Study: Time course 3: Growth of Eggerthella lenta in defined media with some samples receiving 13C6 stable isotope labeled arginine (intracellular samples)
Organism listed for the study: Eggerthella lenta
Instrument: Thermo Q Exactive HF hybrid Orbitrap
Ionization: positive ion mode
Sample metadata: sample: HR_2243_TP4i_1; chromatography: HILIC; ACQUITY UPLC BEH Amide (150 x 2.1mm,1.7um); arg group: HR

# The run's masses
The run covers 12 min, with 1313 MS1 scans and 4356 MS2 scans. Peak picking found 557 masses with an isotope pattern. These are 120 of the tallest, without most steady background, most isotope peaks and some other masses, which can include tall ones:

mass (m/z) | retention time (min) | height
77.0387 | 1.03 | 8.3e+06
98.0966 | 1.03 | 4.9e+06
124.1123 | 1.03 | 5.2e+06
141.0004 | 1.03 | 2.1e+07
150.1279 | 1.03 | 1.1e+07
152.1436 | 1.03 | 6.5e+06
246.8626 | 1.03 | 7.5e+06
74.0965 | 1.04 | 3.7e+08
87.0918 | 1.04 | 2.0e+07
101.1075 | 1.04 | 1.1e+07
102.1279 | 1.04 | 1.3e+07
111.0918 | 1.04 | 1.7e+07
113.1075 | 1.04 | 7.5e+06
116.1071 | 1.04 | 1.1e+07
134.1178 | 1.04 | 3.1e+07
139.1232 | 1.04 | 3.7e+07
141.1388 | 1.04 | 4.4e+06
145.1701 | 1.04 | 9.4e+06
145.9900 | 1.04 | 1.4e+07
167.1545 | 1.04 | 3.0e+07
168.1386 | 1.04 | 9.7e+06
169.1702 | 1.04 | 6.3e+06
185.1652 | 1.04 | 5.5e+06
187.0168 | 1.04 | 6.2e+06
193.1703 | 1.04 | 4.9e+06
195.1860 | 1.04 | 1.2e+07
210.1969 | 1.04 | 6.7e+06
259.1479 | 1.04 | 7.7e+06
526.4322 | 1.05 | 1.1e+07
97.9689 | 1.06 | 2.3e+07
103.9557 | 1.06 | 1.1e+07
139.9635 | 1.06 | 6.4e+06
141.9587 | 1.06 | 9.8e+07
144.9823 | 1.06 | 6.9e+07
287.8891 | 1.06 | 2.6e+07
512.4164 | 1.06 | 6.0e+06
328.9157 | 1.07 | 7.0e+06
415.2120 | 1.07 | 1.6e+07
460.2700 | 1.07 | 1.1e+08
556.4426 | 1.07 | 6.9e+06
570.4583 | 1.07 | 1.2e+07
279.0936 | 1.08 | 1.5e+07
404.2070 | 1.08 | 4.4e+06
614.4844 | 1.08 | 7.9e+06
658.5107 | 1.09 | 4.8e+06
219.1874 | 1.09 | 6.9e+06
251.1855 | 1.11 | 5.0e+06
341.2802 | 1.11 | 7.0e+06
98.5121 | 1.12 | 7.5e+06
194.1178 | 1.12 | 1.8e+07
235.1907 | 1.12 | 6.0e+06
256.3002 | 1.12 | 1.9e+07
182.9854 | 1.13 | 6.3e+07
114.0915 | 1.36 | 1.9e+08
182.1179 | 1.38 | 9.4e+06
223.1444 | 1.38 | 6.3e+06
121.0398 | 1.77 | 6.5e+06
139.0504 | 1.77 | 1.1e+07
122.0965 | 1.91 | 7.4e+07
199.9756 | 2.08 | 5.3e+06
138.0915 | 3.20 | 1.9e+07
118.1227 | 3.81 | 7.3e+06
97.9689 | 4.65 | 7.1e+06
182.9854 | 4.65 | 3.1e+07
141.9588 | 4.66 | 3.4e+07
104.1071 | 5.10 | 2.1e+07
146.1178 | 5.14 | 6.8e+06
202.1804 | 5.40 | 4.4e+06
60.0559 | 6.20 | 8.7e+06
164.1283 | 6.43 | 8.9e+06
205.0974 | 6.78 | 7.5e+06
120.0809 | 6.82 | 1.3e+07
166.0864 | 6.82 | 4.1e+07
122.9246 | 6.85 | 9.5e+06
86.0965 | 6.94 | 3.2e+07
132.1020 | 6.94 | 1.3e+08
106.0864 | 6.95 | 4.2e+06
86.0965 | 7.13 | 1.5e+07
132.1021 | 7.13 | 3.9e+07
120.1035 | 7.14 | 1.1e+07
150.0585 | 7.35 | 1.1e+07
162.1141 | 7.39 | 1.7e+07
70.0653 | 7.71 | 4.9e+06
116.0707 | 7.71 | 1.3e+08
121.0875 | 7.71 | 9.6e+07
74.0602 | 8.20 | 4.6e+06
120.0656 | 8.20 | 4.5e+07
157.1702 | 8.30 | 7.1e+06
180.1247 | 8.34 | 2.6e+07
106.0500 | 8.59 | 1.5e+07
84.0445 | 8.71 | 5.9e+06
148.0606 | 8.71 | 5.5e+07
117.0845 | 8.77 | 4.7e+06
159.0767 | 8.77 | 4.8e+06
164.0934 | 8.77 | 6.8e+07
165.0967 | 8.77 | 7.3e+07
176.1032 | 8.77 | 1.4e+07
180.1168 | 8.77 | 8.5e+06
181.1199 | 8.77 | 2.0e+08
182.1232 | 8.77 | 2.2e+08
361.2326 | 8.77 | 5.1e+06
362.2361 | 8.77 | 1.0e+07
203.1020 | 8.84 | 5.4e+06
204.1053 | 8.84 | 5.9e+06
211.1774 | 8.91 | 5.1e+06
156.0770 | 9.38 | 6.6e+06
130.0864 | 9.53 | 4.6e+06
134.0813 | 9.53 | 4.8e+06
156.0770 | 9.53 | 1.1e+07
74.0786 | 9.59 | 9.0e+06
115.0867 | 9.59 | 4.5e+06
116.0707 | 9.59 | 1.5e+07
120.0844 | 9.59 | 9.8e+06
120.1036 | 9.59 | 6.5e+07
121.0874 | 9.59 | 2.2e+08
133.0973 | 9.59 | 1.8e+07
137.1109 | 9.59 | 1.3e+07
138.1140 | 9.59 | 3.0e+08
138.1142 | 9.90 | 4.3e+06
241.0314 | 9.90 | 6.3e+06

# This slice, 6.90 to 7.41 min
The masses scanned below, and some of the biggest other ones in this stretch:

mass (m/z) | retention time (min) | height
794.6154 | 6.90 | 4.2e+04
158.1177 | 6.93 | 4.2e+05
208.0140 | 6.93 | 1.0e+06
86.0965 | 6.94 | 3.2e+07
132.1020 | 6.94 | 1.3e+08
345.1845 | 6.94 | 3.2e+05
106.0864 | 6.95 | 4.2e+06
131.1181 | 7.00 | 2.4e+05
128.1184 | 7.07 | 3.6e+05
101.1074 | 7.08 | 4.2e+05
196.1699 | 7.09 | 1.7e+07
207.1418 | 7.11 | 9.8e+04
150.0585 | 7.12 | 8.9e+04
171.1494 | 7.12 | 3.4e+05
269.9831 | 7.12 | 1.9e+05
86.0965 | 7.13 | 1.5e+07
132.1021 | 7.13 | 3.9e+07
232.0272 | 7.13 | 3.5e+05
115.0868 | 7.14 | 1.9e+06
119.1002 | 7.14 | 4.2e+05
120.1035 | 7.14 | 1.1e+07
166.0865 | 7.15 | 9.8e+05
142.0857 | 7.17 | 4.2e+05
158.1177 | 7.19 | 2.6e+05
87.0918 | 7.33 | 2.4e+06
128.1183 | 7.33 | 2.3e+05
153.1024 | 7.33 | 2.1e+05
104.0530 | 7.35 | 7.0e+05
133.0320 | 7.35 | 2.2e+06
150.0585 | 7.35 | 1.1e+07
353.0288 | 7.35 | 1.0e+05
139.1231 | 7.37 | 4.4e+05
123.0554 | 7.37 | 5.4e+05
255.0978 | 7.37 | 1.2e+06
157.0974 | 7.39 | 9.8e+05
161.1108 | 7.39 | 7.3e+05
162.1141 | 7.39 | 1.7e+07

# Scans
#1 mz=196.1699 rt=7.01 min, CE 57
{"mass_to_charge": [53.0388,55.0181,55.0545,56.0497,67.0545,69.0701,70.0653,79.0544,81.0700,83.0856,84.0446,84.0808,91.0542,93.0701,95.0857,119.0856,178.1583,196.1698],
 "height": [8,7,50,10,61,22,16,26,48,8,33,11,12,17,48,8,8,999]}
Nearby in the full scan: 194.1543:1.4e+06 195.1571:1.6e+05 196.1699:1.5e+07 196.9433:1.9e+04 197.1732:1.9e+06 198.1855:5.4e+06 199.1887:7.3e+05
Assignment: C12H22NO+; most likely C12H21NO as [M+H]+. No structure assigned. (p = 0.74).
Peak formulas, by exact mass: 196.1698 = C12H22NO+ precursor; 119.0856 = C9H11+; 95.0857 = C7H11+ loss of C5H11NO; 93.0701 = C7H9+ loss of C5H13NO; 91.0542 = C7H7+; 84.0808 = C5H10N+ loss of C7H12O; 84.0446 = C4H6NO+ loss of C8H16; 83.0856 = C6H11+ loss of C6H11NO; 81.0700 = C6H9+ loss of C6H13NO; 79.0544 = C6H7+ loss of C6H15NO; 70.0653 = C4H8N+ loss of C8H14O; 69.0701 = C5H9+ loss of C7H13NO; 67.0545 = C5H7+ loss of C7H15NO; 56.0497 = C3H6N+ loss of C9H16O; 55.0545 = C4H7+ loss of C8H15NO; 55.0181 = C3H3O+ loss of C9H19N; 53.0388 = C4H5+ loss of C8H17NO
Chance of each structure for C12H21NO [M+H]+: 16% 5-[(E)-oct-1-enyl]pyrrolidin-2-one, CCCCCCC=CC1CCC(=O)N1; 84% not listed

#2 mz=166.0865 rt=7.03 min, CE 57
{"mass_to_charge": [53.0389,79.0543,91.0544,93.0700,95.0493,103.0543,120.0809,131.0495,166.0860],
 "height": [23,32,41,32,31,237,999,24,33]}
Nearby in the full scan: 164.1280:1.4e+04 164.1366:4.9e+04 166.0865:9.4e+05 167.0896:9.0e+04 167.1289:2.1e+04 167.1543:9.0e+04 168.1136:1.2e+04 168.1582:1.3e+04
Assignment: Putatively Phenylalanine (C9H11NO2, [M+H]+): NC(Cc1ccccc1)C(=O)O.
Peak formulas, by exact mass: 166.0860 = C9H12NO2+ precursor; 131.0495 = C9H7O+ loss of H2O + NH3; 120.0809 = C8H10N+ loss of CH2O2; 103.0543 = C8H7+ loss of CH5NO2; 93.0700 = C7H9+ loss of C2H3NO2; 91.0544 = C7H7+ loss of C2H5NO2; 79.0543 = C6H7+ loss of C3H5NO2

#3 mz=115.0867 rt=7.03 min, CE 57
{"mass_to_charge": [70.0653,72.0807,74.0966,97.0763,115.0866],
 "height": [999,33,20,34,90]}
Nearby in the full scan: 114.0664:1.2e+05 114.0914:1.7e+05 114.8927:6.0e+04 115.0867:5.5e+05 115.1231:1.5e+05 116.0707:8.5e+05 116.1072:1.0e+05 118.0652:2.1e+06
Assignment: Composition C5H11N2O+; not identified further. (p = 1.00). Likely class: Carboxylic acids and derivatives.
Peak formulas, by exact mass: 115.0866 = C5H11N2O+ precursor; 70.0653 = C4H8N+ loss of CH3NO
Chance of each structure: 34% 3-aminopiperidin-2-one, NC1CCCNC1=O as [M+H]+; 28% Ornithine, NCCCC(N)C(=O)O as [M+H-H2O]+; 7% prolinamide, NC(=O)C1CCCN1 as [M+H]+; 31% not listed

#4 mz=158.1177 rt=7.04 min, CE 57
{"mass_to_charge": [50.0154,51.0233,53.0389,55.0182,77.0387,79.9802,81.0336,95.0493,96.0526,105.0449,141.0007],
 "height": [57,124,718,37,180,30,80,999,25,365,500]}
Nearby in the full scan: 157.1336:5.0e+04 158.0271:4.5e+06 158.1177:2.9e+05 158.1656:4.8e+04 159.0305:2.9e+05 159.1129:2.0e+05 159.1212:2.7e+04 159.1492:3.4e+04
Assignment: Composition C8H16NO2+; not identified further. (p = 0.98).
Peak formulas, by exact mass: 95.0493 = C6H7O+; 81.0336 = C5H5O+; 77.0387 = C6H5+; 53.0389 = C4H5+ loss of C4H11NO2; 51.0233 = C4H3+

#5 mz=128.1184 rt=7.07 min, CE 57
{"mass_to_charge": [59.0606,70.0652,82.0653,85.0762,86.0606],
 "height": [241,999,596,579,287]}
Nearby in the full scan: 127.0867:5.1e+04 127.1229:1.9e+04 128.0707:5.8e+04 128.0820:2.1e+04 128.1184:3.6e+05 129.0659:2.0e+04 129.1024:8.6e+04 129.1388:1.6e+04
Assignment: Composition C6H14N3+; not identified further. (p = 1.00).
Peak formulas, by exact mass: 85.0762 = C4H9N2+ loss of C2H5N; 82.0653 = C5H8N+ loss of CH6N2; 70.0652 = C4H8N+ loss of C2H6N2; 59.0606 = C2H7N2+ loss of C4H7N

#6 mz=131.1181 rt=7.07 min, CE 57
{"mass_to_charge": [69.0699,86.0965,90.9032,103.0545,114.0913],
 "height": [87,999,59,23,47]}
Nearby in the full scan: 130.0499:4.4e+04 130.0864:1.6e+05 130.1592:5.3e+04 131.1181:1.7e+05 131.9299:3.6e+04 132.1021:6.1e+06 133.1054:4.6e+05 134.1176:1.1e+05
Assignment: C6H15N2O+; most likely C6H14N2O as [M+H]+. No structure assigned. (p = 0.98). Likely class: Carboxylic acids and derivatives.
Peak formulas, by exact mass: 114.0913 = C6H12NO+ loss of NH3; 86.0965 = C5H12N+ loss of CH3NO; 69.0699 = C5H9+ loss of CH6N2O
Chance of each structure for C6H14N2O [M+H]+: 7% isoleucinamide, CCC(C)C(N)C(N)=O; 4% N-(5-aminopentyl)formamide, NCCCCCNC=O; 4% CC(C)CC(N)C(N)=O; 85% not listed

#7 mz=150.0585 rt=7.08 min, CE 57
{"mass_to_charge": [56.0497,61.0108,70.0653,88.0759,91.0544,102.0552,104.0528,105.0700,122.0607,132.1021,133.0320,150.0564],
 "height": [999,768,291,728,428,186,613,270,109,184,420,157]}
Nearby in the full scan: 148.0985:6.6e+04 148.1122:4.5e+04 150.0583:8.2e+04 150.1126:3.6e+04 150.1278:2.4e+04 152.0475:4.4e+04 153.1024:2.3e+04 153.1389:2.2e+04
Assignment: [M+H]+ of C5H11NO2S: Methionine, CSCCC(N)C(=O)O. (p = 0.93). Likely class: Carboxylic acids and derivatives.
Peak formulas, by exact mass: 133.0320 = C5H9O2S+ loss of NH3; 104.0528 = C4H10NS+ loss of CH2O2; 102.0552 = C4H8NO2+ loss of CH4S; 88.0759 = C4H10NO+ loss of CH2OS; 70.0653 = C4H8N+ loss of CH4O2S; 61.0108 = C2H5S+ loss of C3H7NO2; 56.0497 = C3H6N+ loss of C2H6O2S
Chance of each structure for C5H11NO2S [M+H]+: 93% Methionine, CSCCC(N)C(=O)O; 7% not listed

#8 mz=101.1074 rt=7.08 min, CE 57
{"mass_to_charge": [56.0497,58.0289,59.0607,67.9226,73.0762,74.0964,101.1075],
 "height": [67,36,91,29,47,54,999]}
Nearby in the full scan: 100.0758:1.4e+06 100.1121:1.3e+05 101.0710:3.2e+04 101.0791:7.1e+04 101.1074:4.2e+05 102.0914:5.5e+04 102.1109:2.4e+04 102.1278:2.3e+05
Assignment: C5H13N2+; most likely C5H12N2 as [M+H]+. No structure assigned. (p = 0.87). Likely class: Organonitrogen compounds.
Peak formulas, by exact mass: 101.1075 = C5H13N2+ precursor; 74.0964 = C4H12N+ loss of HCN; 73.0762 = C3H9N2+ loss of C2H4; 59.0607 = C2H7N2+ loss of C3H6; 56.0497 = C3H6N+ loss of C2H7N

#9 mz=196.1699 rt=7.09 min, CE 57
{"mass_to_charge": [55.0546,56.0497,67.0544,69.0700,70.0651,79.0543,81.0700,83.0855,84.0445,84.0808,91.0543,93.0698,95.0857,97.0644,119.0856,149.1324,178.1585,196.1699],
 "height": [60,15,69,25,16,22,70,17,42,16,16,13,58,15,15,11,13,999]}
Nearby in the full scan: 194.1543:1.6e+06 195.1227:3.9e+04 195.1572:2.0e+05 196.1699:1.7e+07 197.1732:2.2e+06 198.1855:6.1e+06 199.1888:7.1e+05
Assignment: C12H22NO+; most likely C12H21NO as [M+H]+. No structure assigned. (p = 0.73).
Peak formulas, by exact mass: 196.1699 = C12H22NO+ precursor; 178.1585 = C12H20N+ loss of H2O; 149.1324 = C11H17+ loss of CH5NO; 119.0856 = C9H11+; 97.0644 = C6H9O+ loss of C6H13N; 95.0857 = C7H11+ loss of C5H11NO; 93.0698 = C7H9+ loss of C5H13NO; 91.0543 = C7H7+; 84.0808 = C5H10N+ loss of C7H12O; 84.0445 = C4H6NO+ loss of C8H16; 83.0855 = C6H11+ loss of C6H11NO; 81.0700 = C6H9+ loss of C6H13NO; 79.0543 = C6H7+ loss of C6H15NO; 70.0651 = C4H8N+ loss of C8H14O; 69.0700 = C5H9+ loss of C7H13NO; 67.0544 = C5H7+ loss of C7H15NO; 56.0497 = C3H6N+ loss of C9H16O; 55.0546 = C4H7+ loss of C8H15NO
Chance of each structure for C12H21NO [M+H]+: 16% 5-[(E)-oct-1-enyl]pyrrolidin-2-one, CCCCCCC=CC1CCC(=O)N1; 84% not listed

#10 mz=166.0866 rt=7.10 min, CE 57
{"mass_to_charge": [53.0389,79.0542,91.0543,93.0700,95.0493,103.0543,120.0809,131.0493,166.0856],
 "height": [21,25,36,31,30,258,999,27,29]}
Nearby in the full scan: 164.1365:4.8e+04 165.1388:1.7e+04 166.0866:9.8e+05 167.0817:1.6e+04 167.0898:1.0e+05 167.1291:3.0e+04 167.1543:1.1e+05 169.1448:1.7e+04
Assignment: C9H11NO2, seen as [M+H]+. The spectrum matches Phenylalanine, NC(Cc1ccccc1)C(=O)O (MSI level 2). Isomers are not excluded. Belongs to Carboxylic acids and derivatives.
Peak formulas, by exact mass: 166.0856 = C9H12NO2+ precursor; 131.0493 = C9H7O+ loss of H2O + NH3; 120.0809 = C8H10N+ loss of CH2O2; 103.0543 = C8H7+ loss of CH5NO2; 93.0700 = C7H9+ loss of C2H3NO2; 91.0543 = C7H7+ loss of C2H5NO2; 79.0542 = C6H7+ loss of C3H5NO2

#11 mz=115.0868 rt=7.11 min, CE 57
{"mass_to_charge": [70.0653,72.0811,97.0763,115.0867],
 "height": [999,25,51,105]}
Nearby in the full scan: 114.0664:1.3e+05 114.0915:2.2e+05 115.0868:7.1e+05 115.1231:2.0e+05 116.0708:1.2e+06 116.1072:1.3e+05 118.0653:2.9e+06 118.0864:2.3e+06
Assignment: Composition C5H11N2O+; not identified further. (p = 1.00). Likely class: Carboxylic acids and derivatives.
Peak formulas, by exact mass: 115.0867 = C5H11N2O+ precursor; 97.0763 = C5H9N2+ loss of H2O; 70.0653 = C4H8N+ loss of CH3NO
Chance of each structure: 34% 3-aminopiperidin-2-one, NC1CCCNC1=O as [M+H]+; 28% Ornithine, NCCCC(N)C(=O)O as [M+H-H2O]+; 7% prolinamide, NC(=O)C1CCCN1 as [M+H]+; 31% not listed

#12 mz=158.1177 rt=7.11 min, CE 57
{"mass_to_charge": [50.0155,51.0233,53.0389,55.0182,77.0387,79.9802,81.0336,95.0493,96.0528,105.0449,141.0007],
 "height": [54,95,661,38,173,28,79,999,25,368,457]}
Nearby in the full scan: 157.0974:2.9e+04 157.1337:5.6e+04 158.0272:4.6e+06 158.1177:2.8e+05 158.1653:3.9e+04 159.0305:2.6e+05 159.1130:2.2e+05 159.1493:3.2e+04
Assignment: Composition C8H16NO2+; not identified further. (p = 0.98).
Peak formulas, by exact mass: 95.0493 = C6H7O+; 81.0336 = C5H5O+; 77.0387 = C6H5+; 53.0389 = C4H5+ loss of C4H11NO2; 51.0233 = C4H3+

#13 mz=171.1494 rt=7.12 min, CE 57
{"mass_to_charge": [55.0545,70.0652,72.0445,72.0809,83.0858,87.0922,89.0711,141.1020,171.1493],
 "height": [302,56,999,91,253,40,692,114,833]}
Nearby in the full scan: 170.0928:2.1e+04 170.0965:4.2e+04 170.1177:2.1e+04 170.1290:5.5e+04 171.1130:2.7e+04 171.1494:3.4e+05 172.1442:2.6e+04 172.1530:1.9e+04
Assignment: C9H19N2O+; most likely C9H18N2O as [M+H]+. No structure assigned. (p = 0.89).
Peak formulas, by exact mass: 171.1493 = C9H19N2O+ precursor; 141.1020 = C7H13N2O+ loss of C2H6; 89.0711 = C3H9N2O+ loss of C6H10; 87.0922 = C4H11N2+ loss of C5H8O; 83.0858 = C6H11+ loss of C3H8N2O; 72.0809 = C4H10N+ loss of C5H9NO; 72.0445 = C3H6NO+ loss of C6H13N; 70.0652 = C4H8N+ loss of C5H11NO; 55.0545 = C4H7+ loss of C5H12N2O
Chance of each structure for C9H18N2O [M+H]+: 28% 3-Cyclohexyl-1,1-dimethylurea, CN(C)C(=O)NC1CCCCC1; 72% not listed

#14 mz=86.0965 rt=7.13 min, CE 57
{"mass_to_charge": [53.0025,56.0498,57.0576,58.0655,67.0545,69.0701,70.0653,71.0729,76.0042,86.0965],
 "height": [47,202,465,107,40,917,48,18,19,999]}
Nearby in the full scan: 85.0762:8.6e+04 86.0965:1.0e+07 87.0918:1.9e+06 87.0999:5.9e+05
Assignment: Composition C5H12N+; not identified further. (p = 1.00).
Peak formulas, by exact mass: 86.0965 = C5H12N+ precursor; 70.0653 = C4H8N+ loss of CH4; 69.0701 = C5H9+ loss of NH3; 58.0655 = C3H8N+ loss of C2H4; 56.0498 = C3H6N+ loss of C2H6

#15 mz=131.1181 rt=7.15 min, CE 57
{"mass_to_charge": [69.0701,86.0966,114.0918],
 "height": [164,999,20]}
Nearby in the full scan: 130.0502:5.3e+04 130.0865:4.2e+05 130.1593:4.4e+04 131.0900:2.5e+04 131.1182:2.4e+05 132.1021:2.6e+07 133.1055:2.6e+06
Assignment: C6H15N2O+; most likely C6H14N2O as [M+H]+. No structure assigned. (p = 0.99). Likely class: Carboxylic acids and derivatives.
Peak formulas, by exact mass: 86.0966 = C5H12N+ loss of CH3NO; 69.0701 = C5H9+ loss of CH6N2O
Chance of each structure for C6H14N2O [M+H]+: 25% isoleucinamide, CCC(C)C(N)C(N)=O; 11% CC(C)CC(N)C(N)=O; 64% not listed

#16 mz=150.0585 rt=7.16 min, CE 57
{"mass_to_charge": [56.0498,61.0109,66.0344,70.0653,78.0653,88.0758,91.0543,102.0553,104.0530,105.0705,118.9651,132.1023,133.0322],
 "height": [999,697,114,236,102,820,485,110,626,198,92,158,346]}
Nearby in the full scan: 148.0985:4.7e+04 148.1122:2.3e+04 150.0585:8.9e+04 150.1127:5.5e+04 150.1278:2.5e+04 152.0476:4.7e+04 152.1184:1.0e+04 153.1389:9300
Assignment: [M+H]+ of C5H11NO2S: Methionine, CSCCC(N)C(=O)O. (p = 0.93). Likely class: Carboxylic acids and derivatives.
Peak formulas, by exact mass: 133.0322 = C5H9O2S+ loss of NH3; 104.0530 = C4H10NS+ loss of CH2O2; 102.0553 = C4H8NO2+ loss of CH4S; 88.0758 = C4H10NO+ loss of CH2OS; 70.0653 = C4H8N+ loss of CH4O2S; 66.0344 = C4H4N+; 61.0109 = C2H5S+ loss of C3H7NO2; 56.0498 = C3H6N+ loss of C2H6O2S
Chance of each structure for C5H11NO2S [M+H]+: 93% Methionine, CSCCC(N)C(=O)O; 7% not listed

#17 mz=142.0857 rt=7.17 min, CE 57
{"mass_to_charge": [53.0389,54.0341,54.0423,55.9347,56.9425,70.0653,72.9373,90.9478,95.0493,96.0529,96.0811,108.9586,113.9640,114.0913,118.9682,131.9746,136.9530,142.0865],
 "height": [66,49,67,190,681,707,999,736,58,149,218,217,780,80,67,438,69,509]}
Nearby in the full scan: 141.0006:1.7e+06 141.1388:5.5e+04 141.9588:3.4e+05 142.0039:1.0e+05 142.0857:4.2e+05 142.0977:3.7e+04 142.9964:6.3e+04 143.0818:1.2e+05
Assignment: Fragments with one fitting formula: 114.0913 C6H12NO+, 96.0811 C6H10N+, 95.0493 C6H7O+, 70.0653 C4H8N+, 53.0389 C4H5+. Commonly read as 70.0653 (proline immonium), though other structures fit. Formula: undetermined. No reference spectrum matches. The spectrum may be mixed.

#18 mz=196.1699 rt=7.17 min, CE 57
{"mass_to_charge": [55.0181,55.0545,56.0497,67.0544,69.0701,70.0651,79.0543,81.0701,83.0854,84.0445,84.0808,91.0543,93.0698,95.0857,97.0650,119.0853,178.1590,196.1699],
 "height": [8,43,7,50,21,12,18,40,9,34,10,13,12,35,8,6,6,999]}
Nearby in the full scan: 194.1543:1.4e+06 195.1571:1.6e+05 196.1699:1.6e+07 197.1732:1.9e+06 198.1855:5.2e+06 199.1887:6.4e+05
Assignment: C12H22NO+; most likely C12H21NO as [M+H]+. No structure assigned. (p = 0.75).
Peak formulas, by exact mass: 196.1699 = C12H22NO+ precursor; 178.1590 = C12H20N+ loss of H2O; 119.0853 = C9H11+; 97.0650 = C6H9O+ loss of C6H13N; 95.0857 = C7H11+ loss of C5H11NO; 93.0698 = C7H9+ loss of C5H13NO; 91.0543 = C7H7+; 84.0808 = C5H10N+ loss of C7H12O; 84.0445 = C4H6NO+ loss of C8H16; 83.0854 = C6H11+ loss of C6H11NO; 81.0701 = C6H9+ loss of C6H13NO; 79.0543 = C6H7+ loss of C6H15NO; 70.0651 = C4H8N+ loss of C8H14O; 69.0701 = C5H9+ loss of C7H13NO; 67.0544 = C5H7+ loss of C7H15NO; 56.0497 = C3H6N+ loss of C9H16O; 55.0545 = C4H7+ loss of C8H15NO; 55.0181 = C3H3O+ loss of C9H19N
Chance of each structure for C12H21NO [M+H]+: 16% 5-[(E)-oct-1-enyl]pyrrolidin-2-one, CCCCCCC=CC1CCC(=O)N1; 84% not listed

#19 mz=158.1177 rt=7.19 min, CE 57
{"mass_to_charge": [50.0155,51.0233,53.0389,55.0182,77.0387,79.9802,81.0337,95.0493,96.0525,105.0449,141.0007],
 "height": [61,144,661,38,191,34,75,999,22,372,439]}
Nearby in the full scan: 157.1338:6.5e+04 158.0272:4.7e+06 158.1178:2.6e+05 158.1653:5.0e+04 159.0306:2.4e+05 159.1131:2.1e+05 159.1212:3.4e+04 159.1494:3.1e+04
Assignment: Composition C8H16NO2+; not identified further. (p = 0.98).
Peak formulas, by exact mass: 95.0493 = C6H7O+; 81.0337 = C5H5O+; 77.0387 = C6H5+; 53.0389 = C4H5+ loss of C4H11NO2; 51.0233 = C4H3+

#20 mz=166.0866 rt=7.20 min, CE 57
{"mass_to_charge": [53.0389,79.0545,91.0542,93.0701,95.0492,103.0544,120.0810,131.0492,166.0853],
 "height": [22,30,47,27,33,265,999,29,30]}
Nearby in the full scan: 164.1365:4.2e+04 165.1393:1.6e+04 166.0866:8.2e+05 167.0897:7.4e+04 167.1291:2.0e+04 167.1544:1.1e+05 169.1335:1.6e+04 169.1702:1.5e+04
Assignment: Phenylalanine, C9H11NO2, [M+H]+, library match (level 2). SMILES NC(Cc1ccccc1)C(=O)O. Compound class: Carboxylic acids and derivatives.
Peak formulas, by exact mass: 166.0853 = C9H12NO2+ precursor; 120.0810 = C8H10N+ loss of CH2O2; 103.0544 = C8H7+ loss of CH5NO2; 95.0492 = C6H7O+ loss of C3H5NO; 93.0701 = C7H9+ loss of C2H3NO2; 91.0542 = C7H7+ loss of C2H5NO2; 79.0545 = C6H7+ loss of C3H5NO2; 53.0389 = C4H5+ loss of C5H7NO2

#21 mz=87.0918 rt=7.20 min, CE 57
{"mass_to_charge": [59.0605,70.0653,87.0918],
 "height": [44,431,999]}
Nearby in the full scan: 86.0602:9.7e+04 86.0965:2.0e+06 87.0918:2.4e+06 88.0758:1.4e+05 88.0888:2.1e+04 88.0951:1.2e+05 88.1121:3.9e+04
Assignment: Composition C4H11N2+; not identified further. (p = 1.00).
Peak formulas, by exact mass: 87.0918 = C4H11N2+ precursor; 70.0653 = C4H8N+ loss of NH3; 59.0605 = C2H7N2+ loss of C2H4

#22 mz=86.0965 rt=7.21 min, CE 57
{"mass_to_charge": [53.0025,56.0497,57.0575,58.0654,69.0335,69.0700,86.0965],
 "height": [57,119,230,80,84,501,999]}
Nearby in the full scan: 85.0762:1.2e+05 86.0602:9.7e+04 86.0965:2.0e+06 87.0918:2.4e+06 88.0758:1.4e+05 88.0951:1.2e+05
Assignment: Composition C5H12N+; not identified further. (p = 1.00).
Peak formulas, by exact mass: 86.0965 = C5H12N+ precursor; 69.0700 = C5H9+ loss of NH3; 58.0654 = C3H8N+ loss of C2H4; 56.0497 = C3H6N+ loss of C2H6

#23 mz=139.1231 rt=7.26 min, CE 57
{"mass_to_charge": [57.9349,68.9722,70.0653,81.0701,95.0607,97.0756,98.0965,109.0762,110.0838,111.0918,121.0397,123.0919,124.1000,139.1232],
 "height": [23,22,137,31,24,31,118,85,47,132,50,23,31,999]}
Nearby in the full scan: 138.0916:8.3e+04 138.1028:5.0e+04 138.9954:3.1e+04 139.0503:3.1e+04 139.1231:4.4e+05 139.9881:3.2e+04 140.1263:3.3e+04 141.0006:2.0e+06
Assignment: Composition C8H15N2+; not identified further. (p = 1.00).
Peak formulas, by exact mass: 139.1232 = C8H15N2+ precursor; 123.0919 = C7H11N2+ loss of CH4; 111.0918 = C6H11N2+ loss of C2H4; 109.0762 = C6H9N2+ loss of C2H6; 98.0965 = C6H12N+ loss of C2H3N; 97.0756 = C5H9N2+ loss of C3H6; 95.0607 = C5H7N2+ loss of C3H8; 81.0701 = C6H9+ loss of C2H6N2; 70.0653 = C4H8N+ loss of C4H7N

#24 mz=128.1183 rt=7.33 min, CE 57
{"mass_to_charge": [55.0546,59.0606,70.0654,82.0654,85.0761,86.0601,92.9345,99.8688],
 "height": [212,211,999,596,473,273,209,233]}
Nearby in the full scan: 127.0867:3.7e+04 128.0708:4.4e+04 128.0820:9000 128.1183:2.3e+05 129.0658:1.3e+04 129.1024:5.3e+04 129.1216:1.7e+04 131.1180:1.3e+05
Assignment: Composition C6H14N3+; not identified further. (p = 1.00).
Peak formulas, by exact mass: 85.0761 = C4H9N2+ loss of C2H5N; 82.0654 = C5H8N+ loss of CH6N2; 70.0654 = C4H8N+ loss of C2H6N2; 59.0606 = C2H7N2+ loss of C4H7N; 55.0546 = C4H7+ loss of C2H7N3

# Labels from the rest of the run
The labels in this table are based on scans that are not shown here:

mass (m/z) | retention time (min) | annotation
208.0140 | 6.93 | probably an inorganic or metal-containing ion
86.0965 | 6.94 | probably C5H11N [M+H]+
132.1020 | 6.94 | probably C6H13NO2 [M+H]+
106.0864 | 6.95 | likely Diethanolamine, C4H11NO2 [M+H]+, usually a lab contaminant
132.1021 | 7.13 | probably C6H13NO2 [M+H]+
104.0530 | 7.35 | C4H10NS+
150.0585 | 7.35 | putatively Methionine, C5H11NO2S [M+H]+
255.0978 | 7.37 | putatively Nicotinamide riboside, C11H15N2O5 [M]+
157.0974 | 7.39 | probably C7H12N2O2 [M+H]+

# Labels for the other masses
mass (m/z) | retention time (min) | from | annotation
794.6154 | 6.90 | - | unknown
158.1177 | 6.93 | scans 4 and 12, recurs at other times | C8H16NO2+ (perhaps background, or a peak's tail)
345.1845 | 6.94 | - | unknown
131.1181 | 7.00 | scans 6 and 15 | probably C6H14N2O [M+H]+
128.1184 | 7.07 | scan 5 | C6H14N3+
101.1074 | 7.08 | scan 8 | probably C5H12N2 [M+H]+
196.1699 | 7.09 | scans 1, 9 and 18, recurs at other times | probably C12H21NO [M+H]+ (perhaps background, or a peak's tail)
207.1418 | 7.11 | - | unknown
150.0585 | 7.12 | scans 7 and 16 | Methionine, C5H11NO2S [M+H]+
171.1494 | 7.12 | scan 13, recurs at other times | probably C9H18N2O [M+H]+ (perhaps background, or a peak's tail)
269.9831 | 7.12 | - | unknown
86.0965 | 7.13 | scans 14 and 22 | C5H12N+
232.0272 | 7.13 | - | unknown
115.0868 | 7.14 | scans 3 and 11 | C5H11N2O+
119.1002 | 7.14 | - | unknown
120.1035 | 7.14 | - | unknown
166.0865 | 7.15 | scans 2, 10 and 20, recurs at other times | putatively Phenylalanine, C9H11NO2 [M+H]+ (perhaps background, or a peak's tail)
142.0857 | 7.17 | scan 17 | unknown
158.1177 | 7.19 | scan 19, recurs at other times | C8H16NO2+ (perhaps background, or a peak's tail)
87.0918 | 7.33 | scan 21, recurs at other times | C4H11N2+ (perhaps background, or a peak's tail)
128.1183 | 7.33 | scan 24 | C6H14N3+
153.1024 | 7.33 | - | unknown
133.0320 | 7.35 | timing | probably [M+H-NH3]+ of the molecule that gives 150.0585 (putatively Methionine)
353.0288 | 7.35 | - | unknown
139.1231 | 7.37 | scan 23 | C8H15N2+
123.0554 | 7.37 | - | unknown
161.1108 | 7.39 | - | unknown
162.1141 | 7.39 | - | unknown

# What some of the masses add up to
- At 7.35 min, 2 masses probably come from one molecule, putatively Methionine (C5H11NO2S): 150.0585 [M+H]+ and 133.0320 [M+H-NH3]+.